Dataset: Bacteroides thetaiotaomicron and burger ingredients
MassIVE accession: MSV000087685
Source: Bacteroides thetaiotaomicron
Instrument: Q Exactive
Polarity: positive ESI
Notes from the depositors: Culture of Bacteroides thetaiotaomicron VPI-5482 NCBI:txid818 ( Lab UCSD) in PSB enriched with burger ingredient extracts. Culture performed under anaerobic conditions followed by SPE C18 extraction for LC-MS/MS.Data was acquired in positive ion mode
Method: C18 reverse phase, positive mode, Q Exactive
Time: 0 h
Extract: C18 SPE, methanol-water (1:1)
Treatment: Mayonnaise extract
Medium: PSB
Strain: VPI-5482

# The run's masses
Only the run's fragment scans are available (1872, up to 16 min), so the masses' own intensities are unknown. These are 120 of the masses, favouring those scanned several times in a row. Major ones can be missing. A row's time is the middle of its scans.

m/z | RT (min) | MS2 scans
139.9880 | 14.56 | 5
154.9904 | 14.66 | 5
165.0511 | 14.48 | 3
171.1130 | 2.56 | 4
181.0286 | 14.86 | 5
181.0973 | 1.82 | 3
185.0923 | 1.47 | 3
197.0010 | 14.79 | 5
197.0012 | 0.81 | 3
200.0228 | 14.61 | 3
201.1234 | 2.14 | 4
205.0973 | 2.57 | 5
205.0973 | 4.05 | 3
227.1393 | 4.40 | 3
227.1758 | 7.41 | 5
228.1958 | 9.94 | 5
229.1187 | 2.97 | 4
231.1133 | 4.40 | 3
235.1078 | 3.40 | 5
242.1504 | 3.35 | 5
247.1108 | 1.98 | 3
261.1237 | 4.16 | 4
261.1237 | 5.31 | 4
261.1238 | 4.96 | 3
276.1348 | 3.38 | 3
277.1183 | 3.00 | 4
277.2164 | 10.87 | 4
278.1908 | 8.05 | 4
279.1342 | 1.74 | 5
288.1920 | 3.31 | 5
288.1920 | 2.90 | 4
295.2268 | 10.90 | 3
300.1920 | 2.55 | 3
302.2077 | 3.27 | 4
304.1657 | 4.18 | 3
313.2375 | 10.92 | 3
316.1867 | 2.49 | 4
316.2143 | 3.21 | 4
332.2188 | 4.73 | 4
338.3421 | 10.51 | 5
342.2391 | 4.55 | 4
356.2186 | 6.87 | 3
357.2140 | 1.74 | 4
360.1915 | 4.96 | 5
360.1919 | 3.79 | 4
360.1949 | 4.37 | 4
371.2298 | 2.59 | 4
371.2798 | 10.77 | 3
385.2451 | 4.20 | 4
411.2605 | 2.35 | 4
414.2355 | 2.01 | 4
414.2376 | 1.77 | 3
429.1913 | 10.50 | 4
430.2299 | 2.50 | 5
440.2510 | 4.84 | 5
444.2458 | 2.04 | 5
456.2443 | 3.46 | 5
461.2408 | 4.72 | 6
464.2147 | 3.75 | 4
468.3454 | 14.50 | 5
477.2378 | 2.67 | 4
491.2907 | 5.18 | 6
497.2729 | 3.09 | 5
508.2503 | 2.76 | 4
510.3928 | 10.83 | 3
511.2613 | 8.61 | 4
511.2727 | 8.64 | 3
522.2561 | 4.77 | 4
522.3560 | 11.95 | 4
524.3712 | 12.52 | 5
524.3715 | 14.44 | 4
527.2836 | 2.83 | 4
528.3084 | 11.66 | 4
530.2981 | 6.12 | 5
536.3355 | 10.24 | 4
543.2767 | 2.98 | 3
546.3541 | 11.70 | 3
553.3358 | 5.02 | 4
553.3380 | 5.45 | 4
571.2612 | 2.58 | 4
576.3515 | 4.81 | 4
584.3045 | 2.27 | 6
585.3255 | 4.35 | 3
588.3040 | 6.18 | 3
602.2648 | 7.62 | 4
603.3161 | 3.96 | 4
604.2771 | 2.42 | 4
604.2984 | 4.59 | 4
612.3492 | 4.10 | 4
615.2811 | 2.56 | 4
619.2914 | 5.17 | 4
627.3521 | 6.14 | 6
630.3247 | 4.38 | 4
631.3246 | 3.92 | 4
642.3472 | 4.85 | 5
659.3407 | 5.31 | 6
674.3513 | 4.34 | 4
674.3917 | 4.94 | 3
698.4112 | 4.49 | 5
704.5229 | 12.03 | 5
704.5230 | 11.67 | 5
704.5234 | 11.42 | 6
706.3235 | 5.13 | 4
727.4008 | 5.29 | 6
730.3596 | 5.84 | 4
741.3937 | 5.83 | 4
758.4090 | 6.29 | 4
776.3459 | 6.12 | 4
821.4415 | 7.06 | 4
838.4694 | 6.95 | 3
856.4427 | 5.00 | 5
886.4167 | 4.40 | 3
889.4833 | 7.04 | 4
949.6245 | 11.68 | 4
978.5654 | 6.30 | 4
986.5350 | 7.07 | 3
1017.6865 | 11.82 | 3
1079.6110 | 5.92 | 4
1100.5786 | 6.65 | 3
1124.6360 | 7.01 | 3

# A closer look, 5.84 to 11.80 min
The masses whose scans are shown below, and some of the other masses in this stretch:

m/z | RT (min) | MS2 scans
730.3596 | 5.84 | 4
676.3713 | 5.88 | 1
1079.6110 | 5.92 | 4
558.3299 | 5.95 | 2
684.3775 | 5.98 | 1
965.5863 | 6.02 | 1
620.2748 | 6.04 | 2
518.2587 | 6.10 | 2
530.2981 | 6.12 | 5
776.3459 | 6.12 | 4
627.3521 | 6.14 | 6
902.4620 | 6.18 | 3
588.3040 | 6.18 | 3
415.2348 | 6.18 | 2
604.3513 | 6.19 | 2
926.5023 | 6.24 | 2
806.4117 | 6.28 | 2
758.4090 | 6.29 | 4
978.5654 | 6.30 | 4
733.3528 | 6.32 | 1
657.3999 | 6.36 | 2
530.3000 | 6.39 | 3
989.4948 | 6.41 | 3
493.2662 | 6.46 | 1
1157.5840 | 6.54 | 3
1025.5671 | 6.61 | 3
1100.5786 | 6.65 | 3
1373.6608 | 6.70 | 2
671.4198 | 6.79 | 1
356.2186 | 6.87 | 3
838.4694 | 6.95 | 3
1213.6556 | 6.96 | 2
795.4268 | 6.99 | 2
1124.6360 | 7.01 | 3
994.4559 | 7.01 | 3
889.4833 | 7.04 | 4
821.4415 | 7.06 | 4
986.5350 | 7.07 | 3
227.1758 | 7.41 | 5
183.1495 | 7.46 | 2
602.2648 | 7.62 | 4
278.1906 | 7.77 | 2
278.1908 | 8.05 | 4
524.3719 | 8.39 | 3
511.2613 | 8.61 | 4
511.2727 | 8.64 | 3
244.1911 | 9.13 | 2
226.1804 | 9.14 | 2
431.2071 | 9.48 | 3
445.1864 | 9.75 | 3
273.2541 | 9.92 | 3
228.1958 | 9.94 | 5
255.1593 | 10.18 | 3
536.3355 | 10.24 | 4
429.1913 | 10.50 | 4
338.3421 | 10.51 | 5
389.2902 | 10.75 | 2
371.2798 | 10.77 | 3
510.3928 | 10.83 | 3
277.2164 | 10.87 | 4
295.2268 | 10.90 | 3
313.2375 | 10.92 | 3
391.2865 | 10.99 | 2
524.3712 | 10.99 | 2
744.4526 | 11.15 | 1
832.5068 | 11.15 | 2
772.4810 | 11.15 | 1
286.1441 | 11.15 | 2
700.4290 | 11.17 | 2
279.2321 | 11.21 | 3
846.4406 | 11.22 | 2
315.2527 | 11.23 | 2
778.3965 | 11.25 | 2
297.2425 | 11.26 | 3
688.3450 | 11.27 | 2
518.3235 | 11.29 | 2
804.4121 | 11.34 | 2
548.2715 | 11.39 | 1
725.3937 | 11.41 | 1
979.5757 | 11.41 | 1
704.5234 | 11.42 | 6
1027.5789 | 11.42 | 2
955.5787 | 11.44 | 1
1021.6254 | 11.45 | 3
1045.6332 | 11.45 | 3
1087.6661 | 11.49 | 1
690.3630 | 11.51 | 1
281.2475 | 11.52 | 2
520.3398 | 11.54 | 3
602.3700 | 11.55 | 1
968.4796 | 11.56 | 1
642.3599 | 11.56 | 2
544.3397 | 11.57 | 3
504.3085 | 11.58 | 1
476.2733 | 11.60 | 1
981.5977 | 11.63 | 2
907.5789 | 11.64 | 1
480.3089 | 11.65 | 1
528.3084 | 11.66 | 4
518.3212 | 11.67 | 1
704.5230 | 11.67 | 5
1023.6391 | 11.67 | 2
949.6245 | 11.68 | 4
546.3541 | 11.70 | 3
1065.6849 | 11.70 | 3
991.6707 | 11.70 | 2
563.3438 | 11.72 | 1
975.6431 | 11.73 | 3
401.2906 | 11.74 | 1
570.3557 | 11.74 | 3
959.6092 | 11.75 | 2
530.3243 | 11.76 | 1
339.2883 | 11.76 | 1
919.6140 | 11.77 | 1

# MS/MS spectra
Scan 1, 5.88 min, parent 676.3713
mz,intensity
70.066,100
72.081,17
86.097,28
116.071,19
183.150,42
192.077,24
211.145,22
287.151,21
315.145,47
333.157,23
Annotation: Small ions: 116.071 C5H10NO2+, 86.097 C5H12N+, 72.081 C4H10N+, 70.066 C4H8N+. Possible markers: 86.097 (leucine or isoleucine immonium), 70.066 (proline immonium). No formula scored well. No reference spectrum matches.

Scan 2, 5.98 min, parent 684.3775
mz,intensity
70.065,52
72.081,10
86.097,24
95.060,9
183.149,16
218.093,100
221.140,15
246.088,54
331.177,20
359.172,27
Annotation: Small ions: 95.060 C5H7N2+, 86.097 C5H12N+, 72.081 C4H10N+, 70.065 C4H8N+. Possible markers: 86.097 (leucine or isoleucine immonium), 70.065 (proline immonium). No formula scored well. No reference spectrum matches.

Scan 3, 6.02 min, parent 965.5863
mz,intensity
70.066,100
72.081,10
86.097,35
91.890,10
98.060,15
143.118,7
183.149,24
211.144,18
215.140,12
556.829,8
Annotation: Small ions: 143.118 C7H15N2O+, 98.060 C5H8NO+, 86.097 C5H12N+, 72.081 C4H10N+, 70.066 C4H8N+. Possible markers: 86.097 (leucine or isoleucine immonium), 70.066 (proline immonium). No formula scored well. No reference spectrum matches.

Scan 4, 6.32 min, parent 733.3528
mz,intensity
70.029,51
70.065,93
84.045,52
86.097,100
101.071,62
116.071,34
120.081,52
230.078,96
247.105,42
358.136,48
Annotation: Small ions: 120.081 C8H10N+, 116.071 C5H10NO2+, 101.071 C4H9N2O+, 86.097 C5H12N+, 84.045 C4H6NO+, 70.065 C4H8N+, 70.029 C3H4NO+. Possible markers: 120.081 (phenylalanine immonium), 84.045 (glutamate or glutamine fragment), 70.065 (proline immonium). No formula scored well. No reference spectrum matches.

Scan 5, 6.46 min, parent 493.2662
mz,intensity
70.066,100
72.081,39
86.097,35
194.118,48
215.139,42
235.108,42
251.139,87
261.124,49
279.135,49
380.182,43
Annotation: C24H37N4O7+; most likely C24H36N4O7 as [M+H]+. No structure assigned. Estimated probability 0.90.
Peaks: 70.066 = C4H8N+; 72.081 = C4H10N+; 86.097 = C5H12N+; 194.118 = C11H16NO2+; 215.139 = C10H19N2O3+; 235.108 = C12H15N2O3+; 251.139 = C13H19N2O3+; 261.124 = C14H17N2O3+; 279.135 = C14H19N2O4+; 380.182 = C18H26N3O6+

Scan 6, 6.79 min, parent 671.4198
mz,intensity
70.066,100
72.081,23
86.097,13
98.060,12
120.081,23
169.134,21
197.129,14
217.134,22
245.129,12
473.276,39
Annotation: Small ions: 169.134 C9H17N2O+, 120.081 C8H10N+, 98.060 C5H8NO+, 86.097 C5H12N+, 72.081 C4H10N+, 70.066 C4H8N+. Possible markers: 120.081 (phenylalanine immonium), 70.066 (proline immonium). No formula scored well. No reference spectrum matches.

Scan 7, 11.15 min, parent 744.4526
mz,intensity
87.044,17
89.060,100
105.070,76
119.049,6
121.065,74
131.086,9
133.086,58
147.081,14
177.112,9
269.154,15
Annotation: C38H66NO13+; most likely C38H62O13 as [M+NH4]+. No structure assigned. Estimated probability 0.88.
Peaks: 87.044 = C4H7O2+; 89.060 = C4H9O2+; 105.070 = C8H9+; 119.049 = C8H7O+; 121.065 = C8H9O+; 131.086 = C10H11+; 133.086 = C6H13O3+; 147.081 = C10H11O+; 177.112 = C8H17O4+; 269.154 = C18H21O2+

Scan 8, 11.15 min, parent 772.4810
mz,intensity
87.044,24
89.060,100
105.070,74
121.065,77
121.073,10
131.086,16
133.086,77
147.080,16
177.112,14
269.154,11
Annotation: Small ions: 133.086 C6H13O3+, 131.086 C10H11+, 121.065 C8H9O+, 105.070 C8H9+, 89.060 C4H9O2+, 87.044 C4H7O2+. Possible markers: 133.086 (polyethylene glycol unit), 89.060 (polyethylene glycol unit). No formula scored well. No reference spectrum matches.

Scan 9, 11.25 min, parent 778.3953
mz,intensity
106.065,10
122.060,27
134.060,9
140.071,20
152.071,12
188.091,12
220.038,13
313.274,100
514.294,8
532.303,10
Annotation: Small ions: 152.071 C8H10NO2+, 140.071 C7H10NO2+, 122.060 C7H8NO+, 106.065 C7H8N+. No formula scored well. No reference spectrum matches.

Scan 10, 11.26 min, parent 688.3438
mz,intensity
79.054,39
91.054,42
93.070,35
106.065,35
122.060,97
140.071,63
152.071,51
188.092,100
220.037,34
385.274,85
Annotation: [M+H]+ of C33H54NO12P; a weak lead is CCC=CCC=CCC=CCC=CCC=CCC=CCCC(=O)OC(CO)COP(=O)(O)OCCNCC1(O)OCC(O)C(O)C1O or something close to it. Estimated probability 0.52.
Peaks: 79.054 = C6H7+; 91.054 = C7H7+; 93.070 = C7H9+; 106.065 = C7H8N+; 122.060 = C7H8NO+; 140.071 = C7H10NO2+; 152.071 = C8H10NO2+; 188.092 = C8H14NO4+; 220.037 = C7H11NO5P+; 385.274 = C25H37O3+

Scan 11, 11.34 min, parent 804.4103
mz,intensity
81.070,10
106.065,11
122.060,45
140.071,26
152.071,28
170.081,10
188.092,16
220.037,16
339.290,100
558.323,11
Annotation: Small ions: 152.071 C8H10NO2+, 140.071 C7H10NO2+, 122.060 C7H8NO+, 106.065 C7H8N+, 81.070 C6H9+. No formula scored well. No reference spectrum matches.

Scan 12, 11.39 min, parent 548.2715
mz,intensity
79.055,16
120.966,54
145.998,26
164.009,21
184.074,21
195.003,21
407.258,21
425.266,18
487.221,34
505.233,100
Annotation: Small ions: 79.055 C6H7+. No formula scored well. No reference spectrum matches.

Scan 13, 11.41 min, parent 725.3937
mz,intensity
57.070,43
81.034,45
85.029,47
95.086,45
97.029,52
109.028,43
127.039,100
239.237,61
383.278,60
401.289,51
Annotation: Mass differences fit C12H20O10 to 401.289. Small ions: 127.039 C6H7O3+, 109.028 C6H5O2+, 97.029 C5H5O2+, 95.086 C7H11+, 85.029 C4H5O2+, 81.034 C5H5O+, 57.070 C4H9+. No formula scored well. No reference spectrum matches.

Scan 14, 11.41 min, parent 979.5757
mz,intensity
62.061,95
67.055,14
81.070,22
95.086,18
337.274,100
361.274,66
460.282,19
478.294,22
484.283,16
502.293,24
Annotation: Small ions: 95.086 C7H11+, 81.070 C6H9+, 67.055 C5H7+, 62.061 C2H8NO+. No formula scored well. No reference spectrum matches.

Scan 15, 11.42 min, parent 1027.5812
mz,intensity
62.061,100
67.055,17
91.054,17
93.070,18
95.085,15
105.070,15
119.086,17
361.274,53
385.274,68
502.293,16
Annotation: Small ions: 119.086 C9H11+, 105.070 C8H9+, 95.085 C7H11+, 93.070 C7H9+, 91.054 C7H7+, 67.055 C5H7+, 62.061 C2H8NO+. Possible markers: 91.054 (benzyl or tropylium). No formula scored well. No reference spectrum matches.

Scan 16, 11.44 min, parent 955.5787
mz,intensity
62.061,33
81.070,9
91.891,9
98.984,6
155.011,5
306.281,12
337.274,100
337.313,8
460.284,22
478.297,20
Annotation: Best ion formula, uncertain: C46H89N2O14P2+. Estimated probability 0.83.
Peaks: 62.061 = C2H8NO+; 81.070 = C6H9+; 98.984 = H4O4P+; 155.011 = C3H8O5P+; 306.281 = C20H36NO+; 337.274 = C21H37O3+; 478.297 = C30H40NO4+

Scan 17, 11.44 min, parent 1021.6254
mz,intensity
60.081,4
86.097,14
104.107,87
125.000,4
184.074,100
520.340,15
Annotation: Small ions: 104.107 C5H14NO+, 86.097 C5H12N+. Possible markers: 104.107 (choline). No formula scored well. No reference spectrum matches.

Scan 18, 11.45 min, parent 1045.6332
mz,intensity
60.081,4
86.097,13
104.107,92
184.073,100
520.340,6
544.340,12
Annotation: Small ions: 104.107 C5H14NO+, 86.097 C5H12N+. Possible markers: 104.107 (choline). No formula scored well. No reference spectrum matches.

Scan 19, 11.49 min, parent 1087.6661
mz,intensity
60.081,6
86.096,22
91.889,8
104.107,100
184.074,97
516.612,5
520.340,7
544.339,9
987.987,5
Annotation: Best ion formula, uncertain: C56H101N2O14P2+. Estimated probability 0.59.
Peaks: 60.081 = C3H10N+; 86.096 = C5H12N+; 104.107 = C5H14NO+; 184.074 = C5H15NO4P+

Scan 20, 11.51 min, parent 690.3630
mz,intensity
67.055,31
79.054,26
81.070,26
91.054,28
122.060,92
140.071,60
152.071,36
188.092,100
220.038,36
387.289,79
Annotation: Small ions: 152.071 C8H10NO2+, 140.071 C7H10NO2+, 122.060 C7H8NO+, 91.054 C7H7+, 81.070 C6H9+, 79.054 C6H7+, 67.055 C5H7+. Possible markers: 91.054 (benzyl or tropylium). Tentative formulas, best first: C40H52NO9+ 0.19. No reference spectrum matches.

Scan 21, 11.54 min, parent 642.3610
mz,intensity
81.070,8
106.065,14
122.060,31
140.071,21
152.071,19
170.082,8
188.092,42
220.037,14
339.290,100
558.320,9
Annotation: Small ions: 170.082 C8H12NO3+, 152.071 C8H10NO2+, 140.071 C7H10NO2+, 122.060 C7H8NO+, 106.065 C7H8N+, 81.070 C6H9+. Tentative formulas, best first: C29H57NO12P+ 0.23. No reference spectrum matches.

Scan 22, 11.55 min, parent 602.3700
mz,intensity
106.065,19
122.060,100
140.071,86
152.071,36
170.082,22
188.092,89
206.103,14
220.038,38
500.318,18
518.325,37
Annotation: Tentative formulas, best first: C34H52NO8+ 0.77. Assuming C34H52NO8+: peaks explained: 518.325 C33H44NO4+, 500.318 C33H42NO3+, 206.103 C8H16NO5+, 188.092 C8H14NO4+, 170.082 C8H12NO3+, 152.071 C8H10NO2+, 140.071 C7H10NO2+, 122.060 C7H8NO+, 106.065 C7H8N+. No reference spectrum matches.

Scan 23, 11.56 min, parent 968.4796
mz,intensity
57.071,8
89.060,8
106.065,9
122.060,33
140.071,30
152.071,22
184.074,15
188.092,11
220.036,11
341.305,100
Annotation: Small ions: 152.071 C8H10NO2+, 140.071 C7H10NO2+, 122.060 C7H8NO+, 106.065 C7H8N+, 89.060 C4H9O2+, 57.071 C4H9+. No formula scored well. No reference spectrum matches.

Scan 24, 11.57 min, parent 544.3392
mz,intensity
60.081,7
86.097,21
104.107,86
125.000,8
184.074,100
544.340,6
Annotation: lysophosphatidylcholine; LPC 20:4; C28H50NO7P; [M+H]+.
Peaks: 60.081 = C3H10N+; 86.097 = C5H12N+; 104.107 = C5H14NO+; 125.000 = C2H6O4P+; 184.074 = C5H15NO4P+; 544.340 = C28H51NO7P+ (precursor)

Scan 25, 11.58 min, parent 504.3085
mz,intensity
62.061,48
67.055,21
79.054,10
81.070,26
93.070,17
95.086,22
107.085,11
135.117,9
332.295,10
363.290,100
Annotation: LPE 20:3, C25H46NO7P, [M+H]+; lysophosphatidylethanolamine by its class-specific fragments. The chain is known only by its carbons and double bonds.
Peaks: 62.061 = C2H8NO+; 67.055 = C5H7+; 79.054 = C6H7+; 81.070 = C6H9+; 93.070 = C7H9+; 95.086 = C7H11+; 107.085 = C8H11+; 135.117 = C10H15+; 332.295 = C22H38NO+; 363.290 = C23H39O3+

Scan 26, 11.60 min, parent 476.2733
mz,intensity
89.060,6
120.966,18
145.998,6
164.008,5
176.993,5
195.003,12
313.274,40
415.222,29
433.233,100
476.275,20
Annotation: [M+Na]+ of LPE 16:0, C21H44NO7P; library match, given at the level the spectrum supports.
Peaks: 145.998 = C2H6NNaO3P+; 164.008 = C2H8NNaO4P+; 176.993 = C3H7NaO5P+; 195.003 = C3H9NaO6P+; 313.274 = C19H37O3+; 415.222 = C19H37NaO6P+ (loss of C2H7NO); 433.233 = C19H39NaO7P+ (loss of C2H5N); 476.275 = C21H44NNaO7P+ (precursor)

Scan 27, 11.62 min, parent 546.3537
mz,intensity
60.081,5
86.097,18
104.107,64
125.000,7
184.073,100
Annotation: lysophosphatidylcholine; LPC 20:3; C28H52NO7P; [M+H]+.
Peaks: 60.081 = C3H10N+; 86.097 = C5H12N+; 104.107 = C5H14NO+; 125.000 = C2H6O4P+; 184.073 = C5H15NO4P+

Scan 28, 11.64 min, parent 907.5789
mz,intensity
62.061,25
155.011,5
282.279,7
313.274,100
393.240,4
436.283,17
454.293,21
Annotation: Comes out with scan 26, and the two masses fit one molecule, C21H44NO7P, as [M+Na]+ there and [2M+H]+ here. That would make the ion C42H89N2O14P2+.
Peaks: 62.061 = C2H8NO+; 155.011 = C3H8O5P+; 282.279 = C18H36NO+; 313.274 = C19H37O3+; 436.283 = C21H43NO6P+; 454.293 = C21H45NO7P+

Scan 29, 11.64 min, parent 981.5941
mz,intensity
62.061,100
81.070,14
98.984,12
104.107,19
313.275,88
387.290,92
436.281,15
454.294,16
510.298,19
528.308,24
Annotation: A weak lead: LPE 18:1, C23H46NO7P, [2M+Na]+. Another ion of the same compound would help confirm this. Estimated probability 0.67.
Peaks: 62.061 = C2H8NO+; 81.070 = C6H9+; 104.107 = C5H14NO+; 436.281 = C19H44NNaO6P+

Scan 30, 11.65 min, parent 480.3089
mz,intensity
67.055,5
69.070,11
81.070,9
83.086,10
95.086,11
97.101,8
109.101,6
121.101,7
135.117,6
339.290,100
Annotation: LPE 18:1, C23H46NO7P, [M+H]+; lysophosphatidylethanolamine by its class-specific fragments. Double-bond position and branching are not determined.
Peaks: 67.055 = C5H7+; 69.070 = C5H9+; 81.070 = C6H9+; 83.086 = C6H11+; 95.086 = C7H11+; 97.101 = C7H13+; 109.101 = C8H13+; 121.101 = C9H13+; 135.117 = C10H15+; 339.290 = C21H39O3+

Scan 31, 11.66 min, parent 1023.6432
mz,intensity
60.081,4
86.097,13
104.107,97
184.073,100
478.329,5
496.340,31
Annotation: Small ions: 104.107 C5H14NO+, 86.097 C5H12N+. Possible markers: 104.107 (choline). No formula scored well. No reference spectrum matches.

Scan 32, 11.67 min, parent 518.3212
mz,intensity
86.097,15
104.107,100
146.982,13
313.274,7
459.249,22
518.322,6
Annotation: [M+Na]+ of LPC 16:0, C24H50NO7P; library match, given at the level the spectrum supports. The spectrum gives chain length, not branching or attachment site.
Peaks: 86.097 = C5H12N+; 104.107 = C5H14NO+; 146.982 = C2H5NaO4P+; 313.274 = C19H37O3+; 459.249 = C21H41NaO7P+ (loss of C3H9N); 518.322 = C24H50NNaO7P+ (precursor)

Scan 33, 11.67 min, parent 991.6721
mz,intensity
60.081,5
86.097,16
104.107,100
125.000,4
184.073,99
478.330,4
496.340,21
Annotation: Elutes with scan 32, and the two masses fit one molecule, C24H50NO7P, as [M+Na]+ there and [2M+H]+ here. The ion is then C48H101N2O14P2+.
Peaks: 60.081 = C3H10N+; 86.097 = C5H12N+; 104.107 = C5H14NO+; 125.000 = C2H6O4P+; 184.073 = C5H15NO4P+; 478.330 = C24H49NO6P+; 496.340 = C24H51NO7P+

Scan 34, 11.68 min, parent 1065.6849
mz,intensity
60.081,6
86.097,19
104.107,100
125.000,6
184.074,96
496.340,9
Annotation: Lipid LPC 18:1 (C26H52NO7P, [2M+Na]+); chains and positions are not fixed. Another ion of the same compound would help confirm this. Estimated probability 0.91.
Peaks: 60.081 = C3H10N+; 86.097 = C5H12N+; 104.107 = C5H14NO+

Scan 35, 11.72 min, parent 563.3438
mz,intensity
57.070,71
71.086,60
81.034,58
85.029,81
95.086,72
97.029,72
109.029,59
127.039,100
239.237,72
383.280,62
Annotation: [M+H-H2O]+ of C28H52O12; a weak lead is alpha,alpha'-Trehalose 6-palmitate, CCCCCCCCCCCCCCCC(=O)OCC1OC(OC2OC(CO)C(O)C(O)C2O)C(O)C(O)C1O or something close to it. A better scan would help confirm this. Estimated probability 0.50.
Structure candidates for C28H52O12 [M+H-H2O]+, most likely first: alpha,alpha'-Trehalose 6-palmitate, CCCCCCCCCCCCCCCC(=O)OCC1OC(OC2OC(CO)C(O)C(O)C2O)C(O)C(O)C1O 0.07; CCCCCCCCCCCCCCCC(=O)OCC1OC(OC2C(CO)OC(O)C(O)C2O)C(O)C(O)C1O 0.03; CCCCCCCCCCCCCCCC(=O)OC1C(OC2C(CO)OC(O)C(O)C2O)OC(CO)C(O)C1O 0.03; CCCCCCCCCCCCCCCC(=O)OC1C(CO)OC(OC2C(CO)OC(O)C(O)C2O)C(O)C1O 0.03; something else 0.84
Peaks: 57.070 = C4H9+; 71.086 = C5H11+; 81.034 = C5H5O+; 85.029 = C4H5O2+; 95.086 = C7H11+; 97.029 = C5H5O2+; 109.029 = C6H5O2+; 127.039 = C6H7O3+; 239.237 = C16H31O+; 383.280 = C22H39O5+

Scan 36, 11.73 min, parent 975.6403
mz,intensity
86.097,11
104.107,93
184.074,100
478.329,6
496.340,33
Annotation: Small ions: 104.107 C5H14NO+, 86.097 C5H12N+. Possible markers: 104.107 (choline). No formula scored well. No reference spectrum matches.

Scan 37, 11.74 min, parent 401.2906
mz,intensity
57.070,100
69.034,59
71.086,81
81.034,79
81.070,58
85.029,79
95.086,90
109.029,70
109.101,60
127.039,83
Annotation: Composition C22H41O6+; not identified further. Estimated probability 1.00.
Peaks: 57.070 = C4H9+; 69.034 = C4H5O+; 71.086 = C5H11+; 81.034 = C5H5O+; 81.070 = C6H9+; 85.029 = C4H5O2+; 95.086 = C7H11+; 109.029 = C6H5O2+; 109.101 = C8H13+; 127.039 = C6H7O3+

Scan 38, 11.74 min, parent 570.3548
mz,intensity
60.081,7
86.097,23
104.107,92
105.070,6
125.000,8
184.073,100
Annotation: LPC 22:5, C30H52NO7P, [M+H]+; lysophosphatidylcholine by its class-specific fragments.
Peaks: 60.081 = C3H10N+; 86.097 = C5H12N+; 104.107 = C5H14NO+; 105.070 = C8H9+; 125.000 = C2H6O4P+; 184.073 = C5H15NO4P+

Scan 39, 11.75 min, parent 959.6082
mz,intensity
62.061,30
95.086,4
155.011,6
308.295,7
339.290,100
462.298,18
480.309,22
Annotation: Composition C46H93N2O14P2+; not identified further. Estimated probability 0.94.
Peaks: 62.061 = C2H8NO+; 95.086 = C7H11+; 155.011 = C3H8O5P+; 308.295 = C20H38NO+; 339.290 = C21H39O3+; 462.298 = C23H45NO6P+

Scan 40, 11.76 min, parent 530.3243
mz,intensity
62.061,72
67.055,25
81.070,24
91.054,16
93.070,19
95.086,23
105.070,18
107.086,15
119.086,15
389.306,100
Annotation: LPE 22:4, C27H48NO7P, [M+H]+; lysophosphatidylethanolamine by its class-specific fragments. Double-bond position and branching are not determined.
Peaks: 62.061 = C2H8NO+; 67.055 = C5H7+; 81.070 = C6H9+; 91.054 = C7H7+; 93.070 = C7H9+; 95.086 = C7H11+; 105.070 = C8H9+; 107.086 = C8H11+; 119.086 = C9H11+; 389.306 = C25H41O3+

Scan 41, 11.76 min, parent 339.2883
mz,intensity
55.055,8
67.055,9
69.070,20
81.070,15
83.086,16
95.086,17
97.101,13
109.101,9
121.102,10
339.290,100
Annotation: Composition C21H39O3+; not identified further. Estimated probability 1.00. Likely class: Glycerolipids.
Peaks: 55.055 = C4H7+; 67.055 = C5H7+; 69.070 = C5H9+; 81.070 = C6H9+; 83.086 = C6H11+; 95.086 = C7H11+; 97.101 = C7H13+; 109.101 = C8H13+; 121.102 = C9H13+; 339.290 = C21H39O3+ (precursor)

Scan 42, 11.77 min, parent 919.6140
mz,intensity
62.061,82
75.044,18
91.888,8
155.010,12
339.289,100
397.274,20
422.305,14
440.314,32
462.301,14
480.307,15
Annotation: Small ions: 75.044 C3H7O2+, 62.061 C2H8NO+. No formula scored well. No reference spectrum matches.

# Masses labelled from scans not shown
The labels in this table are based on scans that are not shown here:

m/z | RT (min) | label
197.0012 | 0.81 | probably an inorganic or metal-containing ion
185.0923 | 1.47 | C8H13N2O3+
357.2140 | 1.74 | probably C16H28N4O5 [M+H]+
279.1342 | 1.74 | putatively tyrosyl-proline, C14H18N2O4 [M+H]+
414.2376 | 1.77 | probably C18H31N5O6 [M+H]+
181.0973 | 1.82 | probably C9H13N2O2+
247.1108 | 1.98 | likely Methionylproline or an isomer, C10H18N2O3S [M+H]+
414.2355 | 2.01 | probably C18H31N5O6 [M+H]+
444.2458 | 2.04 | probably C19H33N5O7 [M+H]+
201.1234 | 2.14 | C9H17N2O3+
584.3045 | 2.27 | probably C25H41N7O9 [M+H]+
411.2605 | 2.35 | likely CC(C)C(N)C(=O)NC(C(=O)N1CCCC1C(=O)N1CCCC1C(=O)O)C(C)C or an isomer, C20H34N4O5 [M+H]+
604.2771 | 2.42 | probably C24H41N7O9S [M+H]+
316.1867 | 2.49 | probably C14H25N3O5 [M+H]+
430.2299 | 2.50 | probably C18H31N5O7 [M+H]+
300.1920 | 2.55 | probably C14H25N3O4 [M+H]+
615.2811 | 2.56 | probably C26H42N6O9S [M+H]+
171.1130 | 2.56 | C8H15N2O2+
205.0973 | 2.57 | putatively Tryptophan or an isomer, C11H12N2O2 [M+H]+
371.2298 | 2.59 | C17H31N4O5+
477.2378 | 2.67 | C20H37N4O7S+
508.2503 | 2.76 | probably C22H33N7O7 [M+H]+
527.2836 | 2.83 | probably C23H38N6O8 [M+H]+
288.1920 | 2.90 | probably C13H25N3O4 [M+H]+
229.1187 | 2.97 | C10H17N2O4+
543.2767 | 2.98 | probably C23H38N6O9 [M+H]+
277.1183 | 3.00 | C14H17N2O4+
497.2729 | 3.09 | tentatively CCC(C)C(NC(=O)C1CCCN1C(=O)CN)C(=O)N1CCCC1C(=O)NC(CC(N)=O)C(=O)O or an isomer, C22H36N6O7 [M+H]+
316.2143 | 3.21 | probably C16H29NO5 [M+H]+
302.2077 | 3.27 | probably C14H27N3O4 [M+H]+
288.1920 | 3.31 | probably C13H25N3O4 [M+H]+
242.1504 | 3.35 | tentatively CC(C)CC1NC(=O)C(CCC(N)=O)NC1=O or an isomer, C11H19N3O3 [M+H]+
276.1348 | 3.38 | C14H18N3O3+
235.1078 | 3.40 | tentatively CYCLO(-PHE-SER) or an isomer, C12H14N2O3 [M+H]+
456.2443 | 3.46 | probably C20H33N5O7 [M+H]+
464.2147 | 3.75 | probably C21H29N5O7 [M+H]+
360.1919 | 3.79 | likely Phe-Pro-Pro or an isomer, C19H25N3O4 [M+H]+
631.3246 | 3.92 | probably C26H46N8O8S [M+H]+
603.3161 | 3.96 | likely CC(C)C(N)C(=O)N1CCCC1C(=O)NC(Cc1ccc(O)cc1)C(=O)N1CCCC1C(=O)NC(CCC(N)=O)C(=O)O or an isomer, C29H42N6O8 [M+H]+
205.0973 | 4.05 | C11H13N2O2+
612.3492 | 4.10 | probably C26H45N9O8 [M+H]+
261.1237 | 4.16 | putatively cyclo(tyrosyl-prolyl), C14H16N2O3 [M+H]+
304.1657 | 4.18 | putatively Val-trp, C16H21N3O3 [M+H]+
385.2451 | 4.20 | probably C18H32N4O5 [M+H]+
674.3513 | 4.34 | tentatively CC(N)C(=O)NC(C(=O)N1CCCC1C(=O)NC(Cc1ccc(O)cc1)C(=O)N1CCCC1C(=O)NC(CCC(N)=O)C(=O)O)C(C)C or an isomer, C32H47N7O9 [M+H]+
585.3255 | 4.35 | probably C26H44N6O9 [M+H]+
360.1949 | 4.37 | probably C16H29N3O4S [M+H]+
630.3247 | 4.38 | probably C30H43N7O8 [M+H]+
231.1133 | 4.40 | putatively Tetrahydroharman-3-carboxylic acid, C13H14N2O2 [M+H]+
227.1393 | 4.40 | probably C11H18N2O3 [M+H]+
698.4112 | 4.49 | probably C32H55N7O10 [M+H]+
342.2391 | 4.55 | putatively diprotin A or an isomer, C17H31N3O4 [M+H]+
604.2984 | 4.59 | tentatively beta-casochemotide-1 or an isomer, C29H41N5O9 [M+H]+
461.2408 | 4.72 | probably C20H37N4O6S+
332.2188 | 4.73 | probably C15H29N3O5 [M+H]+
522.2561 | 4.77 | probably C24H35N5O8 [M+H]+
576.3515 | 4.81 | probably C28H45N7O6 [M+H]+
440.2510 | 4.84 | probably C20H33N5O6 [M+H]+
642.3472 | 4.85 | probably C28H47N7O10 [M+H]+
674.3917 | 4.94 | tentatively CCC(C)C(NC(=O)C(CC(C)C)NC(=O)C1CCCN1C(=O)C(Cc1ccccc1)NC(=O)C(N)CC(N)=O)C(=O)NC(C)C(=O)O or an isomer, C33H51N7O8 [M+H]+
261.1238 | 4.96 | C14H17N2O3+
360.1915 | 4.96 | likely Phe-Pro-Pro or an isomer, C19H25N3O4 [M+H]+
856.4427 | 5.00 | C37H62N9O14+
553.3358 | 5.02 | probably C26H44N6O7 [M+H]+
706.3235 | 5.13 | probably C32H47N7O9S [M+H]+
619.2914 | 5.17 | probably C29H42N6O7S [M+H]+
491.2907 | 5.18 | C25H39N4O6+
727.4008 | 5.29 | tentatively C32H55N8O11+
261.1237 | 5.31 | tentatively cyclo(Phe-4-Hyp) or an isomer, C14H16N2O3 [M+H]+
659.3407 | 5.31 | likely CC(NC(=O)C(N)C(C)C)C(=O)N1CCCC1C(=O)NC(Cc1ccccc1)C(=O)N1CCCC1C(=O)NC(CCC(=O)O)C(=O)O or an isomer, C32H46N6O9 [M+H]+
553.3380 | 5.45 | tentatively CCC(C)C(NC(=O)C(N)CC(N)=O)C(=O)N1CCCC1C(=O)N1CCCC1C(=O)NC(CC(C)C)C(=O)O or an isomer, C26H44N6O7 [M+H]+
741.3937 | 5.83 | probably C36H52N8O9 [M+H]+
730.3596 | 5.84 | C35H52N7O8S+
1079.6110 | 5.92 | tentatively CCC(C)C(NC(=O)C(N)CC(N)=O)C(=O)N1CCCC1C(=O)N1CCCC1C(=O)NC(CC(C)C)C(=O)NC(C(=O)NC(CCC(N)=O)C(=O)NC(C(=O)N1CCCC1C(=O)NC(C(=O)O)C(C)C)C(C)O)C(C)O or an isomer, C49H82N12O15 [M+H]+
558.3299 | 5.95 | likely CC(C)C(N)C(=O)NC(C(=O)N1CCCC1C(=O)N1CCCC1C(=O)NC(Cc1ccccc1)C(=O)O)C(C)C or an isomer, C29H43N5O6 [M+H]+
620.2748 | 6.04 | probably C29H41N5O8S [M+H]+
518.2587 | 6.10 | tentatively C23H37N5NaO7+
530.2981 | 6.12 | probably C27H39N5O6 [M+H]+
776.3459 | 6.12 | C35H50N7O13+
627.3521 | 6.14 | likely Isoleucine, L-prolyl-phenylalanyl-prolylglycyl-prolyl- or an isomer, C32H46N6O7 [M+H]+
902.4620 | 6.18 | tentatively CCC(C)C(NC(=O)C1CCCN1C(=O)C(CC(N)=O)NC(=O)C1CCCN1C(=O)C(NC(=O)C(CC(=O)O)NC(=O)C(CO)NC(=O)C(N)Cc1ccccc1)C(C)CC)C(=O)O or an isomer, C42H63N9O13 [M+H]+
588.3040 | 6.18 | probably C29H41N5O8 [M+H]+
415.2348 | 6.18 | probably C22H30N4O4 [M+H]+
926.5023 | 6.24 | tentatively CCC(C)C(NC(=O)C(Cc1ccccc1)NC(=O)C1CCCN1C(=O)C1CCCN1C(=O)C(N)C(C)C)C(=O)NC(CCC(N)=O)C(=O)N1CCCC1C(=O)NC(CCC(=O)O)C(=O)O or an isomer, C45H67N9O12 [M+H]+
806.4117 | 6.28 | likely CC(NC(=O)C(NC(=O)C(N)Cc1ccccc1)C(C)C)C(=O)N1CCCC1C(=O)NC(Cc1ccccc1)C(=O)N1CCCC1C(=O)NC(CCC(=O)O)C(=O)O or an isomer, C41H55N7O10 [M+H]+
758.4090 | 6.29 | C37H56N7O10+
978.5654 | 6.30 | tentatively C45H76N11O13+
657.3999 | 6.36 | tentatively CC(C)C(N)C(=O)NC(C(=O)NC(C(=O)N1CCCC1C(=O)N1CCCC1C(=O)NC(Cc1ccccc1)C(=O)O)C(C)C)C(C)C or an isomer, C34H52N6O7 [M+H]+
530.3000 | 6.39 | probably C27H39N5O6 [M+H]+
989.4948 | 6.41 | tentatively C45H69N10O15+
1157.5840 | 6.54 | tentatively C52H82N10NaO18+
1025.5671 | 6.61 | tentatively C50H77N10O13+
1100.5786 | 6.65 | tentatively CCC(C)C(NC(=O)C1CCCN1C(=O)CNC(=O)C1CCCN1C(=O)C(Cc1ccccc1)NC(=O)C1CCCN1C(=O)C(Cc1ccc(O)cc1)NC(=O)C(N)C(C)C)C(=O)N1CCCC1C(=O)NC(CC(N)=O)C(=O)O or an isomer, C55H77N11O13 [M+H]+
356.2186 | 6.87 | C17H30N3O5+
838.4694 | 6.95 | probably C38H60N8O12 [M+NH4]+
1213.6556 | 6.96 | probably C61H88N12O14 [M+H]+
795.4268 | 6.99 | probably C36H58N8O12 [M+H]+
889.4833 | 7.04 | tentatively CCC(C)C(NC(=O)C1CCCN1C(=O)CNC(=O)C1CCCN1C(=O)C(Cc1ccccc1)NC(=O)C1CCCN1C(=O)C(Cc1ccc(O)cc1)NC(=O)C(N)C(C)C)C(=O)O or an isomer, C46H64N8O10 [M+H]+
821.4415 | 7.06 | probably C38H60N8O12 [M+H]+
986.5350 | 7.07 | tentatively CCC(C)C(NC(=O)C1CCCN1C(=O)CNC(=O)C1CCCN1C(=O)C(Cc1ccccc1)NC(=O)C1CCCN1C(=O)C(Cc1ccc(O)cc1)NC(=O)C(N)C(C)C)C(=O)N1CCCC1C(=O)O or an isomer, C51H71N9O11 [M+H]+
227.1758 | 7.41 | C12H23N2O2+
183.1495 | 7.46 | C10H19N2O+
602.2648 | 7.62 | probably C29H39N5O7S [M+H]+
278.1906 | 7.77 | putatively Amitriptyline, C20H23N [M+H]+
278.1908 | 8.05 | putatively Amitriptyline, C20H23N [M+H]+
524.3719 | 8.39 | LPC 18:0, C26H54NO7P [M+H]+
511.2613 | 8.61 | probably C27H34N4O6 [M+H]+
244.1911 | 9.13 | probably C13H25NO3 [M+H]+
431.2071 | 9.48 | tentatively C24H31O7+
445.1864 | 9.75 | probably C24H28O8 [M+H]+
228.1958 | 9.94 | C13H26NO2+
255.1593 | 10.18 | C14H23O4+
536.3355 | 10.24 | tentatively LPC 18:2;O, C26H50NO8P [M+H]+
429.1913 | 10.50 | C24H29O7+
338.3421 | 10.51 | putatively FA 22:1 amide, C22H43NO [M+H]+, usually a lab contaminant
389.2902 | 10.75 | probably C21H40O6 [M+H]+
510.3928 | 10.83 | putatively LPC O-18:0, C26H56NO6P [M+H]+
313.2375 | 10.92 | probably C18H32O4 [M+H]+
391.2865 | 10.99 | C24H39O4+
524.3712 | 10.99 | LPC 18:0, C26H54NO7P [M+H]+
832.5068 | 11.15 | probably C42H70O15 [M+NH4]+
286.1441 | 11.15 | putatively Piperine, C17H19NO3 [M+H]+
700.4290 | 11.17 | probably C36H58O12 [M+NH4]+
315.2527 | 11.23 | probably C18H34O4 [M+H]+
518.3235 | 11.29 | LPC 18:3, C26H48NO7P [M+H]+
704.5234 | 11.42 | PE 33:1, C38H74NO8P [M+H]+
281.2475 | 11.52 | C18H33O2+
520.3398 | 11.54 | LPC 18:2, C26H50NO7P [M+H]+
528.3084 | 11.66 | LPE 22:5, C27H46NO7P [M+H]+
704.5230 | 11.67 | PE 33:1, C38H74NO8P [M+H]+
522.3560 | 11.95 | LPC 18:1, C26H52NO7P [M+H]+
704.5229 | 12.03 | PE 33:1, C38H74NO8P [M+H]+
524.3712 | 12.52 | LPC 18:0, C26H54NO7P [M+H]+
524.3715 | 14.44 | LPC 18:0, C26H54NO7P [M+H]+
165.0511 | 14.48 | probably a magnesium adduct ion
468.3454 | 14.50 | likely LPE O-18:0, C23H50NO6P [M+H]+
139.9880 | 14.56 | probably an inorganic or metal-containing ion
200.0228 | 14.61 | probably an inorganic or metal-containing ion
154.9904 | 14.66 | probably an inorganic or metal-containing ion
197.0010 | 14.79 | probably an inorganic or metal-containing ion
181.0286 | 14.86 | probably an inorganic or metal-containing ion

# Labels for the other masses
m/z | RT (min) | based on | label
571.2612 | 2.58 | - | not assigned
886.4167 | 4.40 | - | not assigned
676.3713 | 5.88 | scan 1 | not assigned
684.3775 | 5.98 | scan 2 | not assigned
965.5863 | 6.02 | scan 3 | not assigned
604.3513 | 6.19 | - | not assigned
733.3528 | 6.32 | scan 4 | not assigned
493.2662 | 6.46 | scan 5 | probably C24H36N4O7 [M+H]+
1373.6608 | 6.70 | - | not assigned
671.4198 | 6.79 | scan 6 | not assigned
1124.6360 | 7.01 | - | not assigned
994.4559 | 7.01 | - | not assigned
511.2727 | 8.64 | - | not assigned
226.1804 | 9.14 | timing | probably [M+H-H2O]+ of the molecule that gives 244.1911 (C13H25NO3)
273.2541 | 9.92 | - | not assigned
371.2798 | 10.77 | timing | probably [M+H-H2O]+ of the molecule that gives 389.2902 (C21H40O6)
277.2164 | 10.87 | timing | probably [M+H-2H2O]+ of the molecule that gives 313.2375 (C18H32O4)
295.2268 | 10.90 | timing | probably [M+H-H2O]+ of the molecule that gives 313.2375 (C18H32O4)
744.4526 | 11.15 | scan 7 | probably C38H62O13 [M+NH4]+
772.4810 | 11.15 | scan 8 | not assigned
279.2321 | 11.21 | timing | probably [M+H-2H2O]+ of the molecule that gives 315.2527 (C18H34O4)
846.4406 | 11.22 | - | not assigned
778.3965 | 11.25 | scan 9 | not assigned
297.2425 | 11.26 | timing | probably [M+H-H2O]+ of the molecule that gives 315.2527 (C18H34O4)
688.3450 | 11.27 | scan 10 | tentatively CCC=CCC=CCC=CCC=CCC=CCC=CCCC(=O)OC(CO)COP(=O)(O)OCCNCC1(O)OCC(O)C(O)C1O or an isomer, C33H54NO12P [M+H]+
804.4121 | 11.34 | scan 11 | not assigned
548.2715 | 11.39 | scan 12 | not assigned
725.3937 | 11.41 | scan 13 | not assigned
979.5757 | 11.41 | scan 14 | not assigned
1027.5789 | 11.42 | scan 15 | not assigned
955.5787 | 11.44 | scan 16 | tentatively C46H89N2O14P2+
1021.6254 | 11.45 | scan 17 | not assigned
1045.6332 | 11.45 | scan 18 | not assigned
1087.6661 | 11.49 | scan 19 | tentatively C56H101N2O14P2+
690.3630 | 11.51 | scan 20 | not assigned
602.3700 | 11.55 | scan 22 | not assigned
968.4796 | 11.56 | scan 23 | not assigned
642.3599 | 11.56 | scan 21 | not assigned
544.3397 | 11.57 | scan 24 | LPC 20:4, C28H50NO7P [M+H]+
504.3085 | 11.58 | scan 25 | LPE 20:3, C25H46NO7P [M+H]+
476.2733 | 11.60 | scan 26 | putatively LPE 16:0, C21H44NO7P [M+Na]+
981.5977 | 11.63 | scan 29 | tentatively LPE 18:1, C23H46NO7P [2M+Na]+
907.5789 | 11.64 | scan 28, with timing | probably [2M+H]+ of the molecule that gives 476.2733 (putatively LPE 16:0)
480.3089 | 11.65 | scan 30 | LPE 18:1, C23H46NO7P [M+H]+
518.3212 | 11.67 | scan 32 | putatively LPC 16:0, C24H50NO7P [M+Na]+
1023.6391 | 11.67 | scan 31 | not assigned
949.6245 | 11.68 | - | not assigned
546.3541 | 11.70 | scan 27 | LPC 20:3, C28H52NO7P [M+H]+
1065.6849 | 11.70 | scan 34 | likely LPC 18:1, C26H52NO7P [2M+Na]+
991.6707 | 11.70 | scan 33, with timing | probably [2M+H]+ of the molecule that gives 518.3212 (putatively LPC 16:0)
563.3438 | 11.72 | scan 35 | tentatively alpha,alpha'-Trehalose 6-palmitate or an isomer, C28H52O12 [M+H-H2O]+
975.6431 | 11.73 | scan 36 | not assigned
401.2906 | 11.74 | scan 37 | C22H41O6+
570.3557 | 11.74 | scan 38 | LPC 22:5, C30H52NO7P [M+H]+
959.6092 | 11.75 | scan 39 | C46H93N2O14P2+
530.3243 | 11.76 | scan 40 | LPE 22:4, C27H48NO7P [M+H]+
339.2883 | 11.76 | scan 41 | C21H39O3+
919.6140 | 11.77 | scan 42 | not assigned
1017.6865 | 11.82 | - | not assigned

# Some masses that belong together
- At 9.13 min, 2 masses probably come from one molecule, C13H25NO3: 244.1911 [M+H]+ and 226.1804 [M+H-H2O]+.
- At 10.75 min, 2 masses probably come from one molecule, C21H40O6: 389.2902 [M+H]+ and 371.2798 [M+H-H2O]+.
- At 10.92 min, 3 masses probably come from one molecule, C18H32O4: 313.2375 [M+H]+, 295.2268 [M+H-H2O]+ and 277.2164 [M+H-2H2O]+.
- At 11.23 min, 3 masses probably come from one molecule, C18H34O4: 315.2527 [M+H]+, 297.2425 [M+H-H2O]+ and 279.2321 [M+H-2H2O]+.
- At 11.60 min, 2 masses probably come from one molecule, putatively LPE 16:0 (C21H44NO7P): 476.2733 [M+Na]+ and 907.5789 [2M+H]+.
- At 11.67 min, 2 masses probably come from one molecule, putatively LPC 16:0 (C24H50NO7P): 518.3212 [M+Na]+ and 991.6707 [2M+H]+.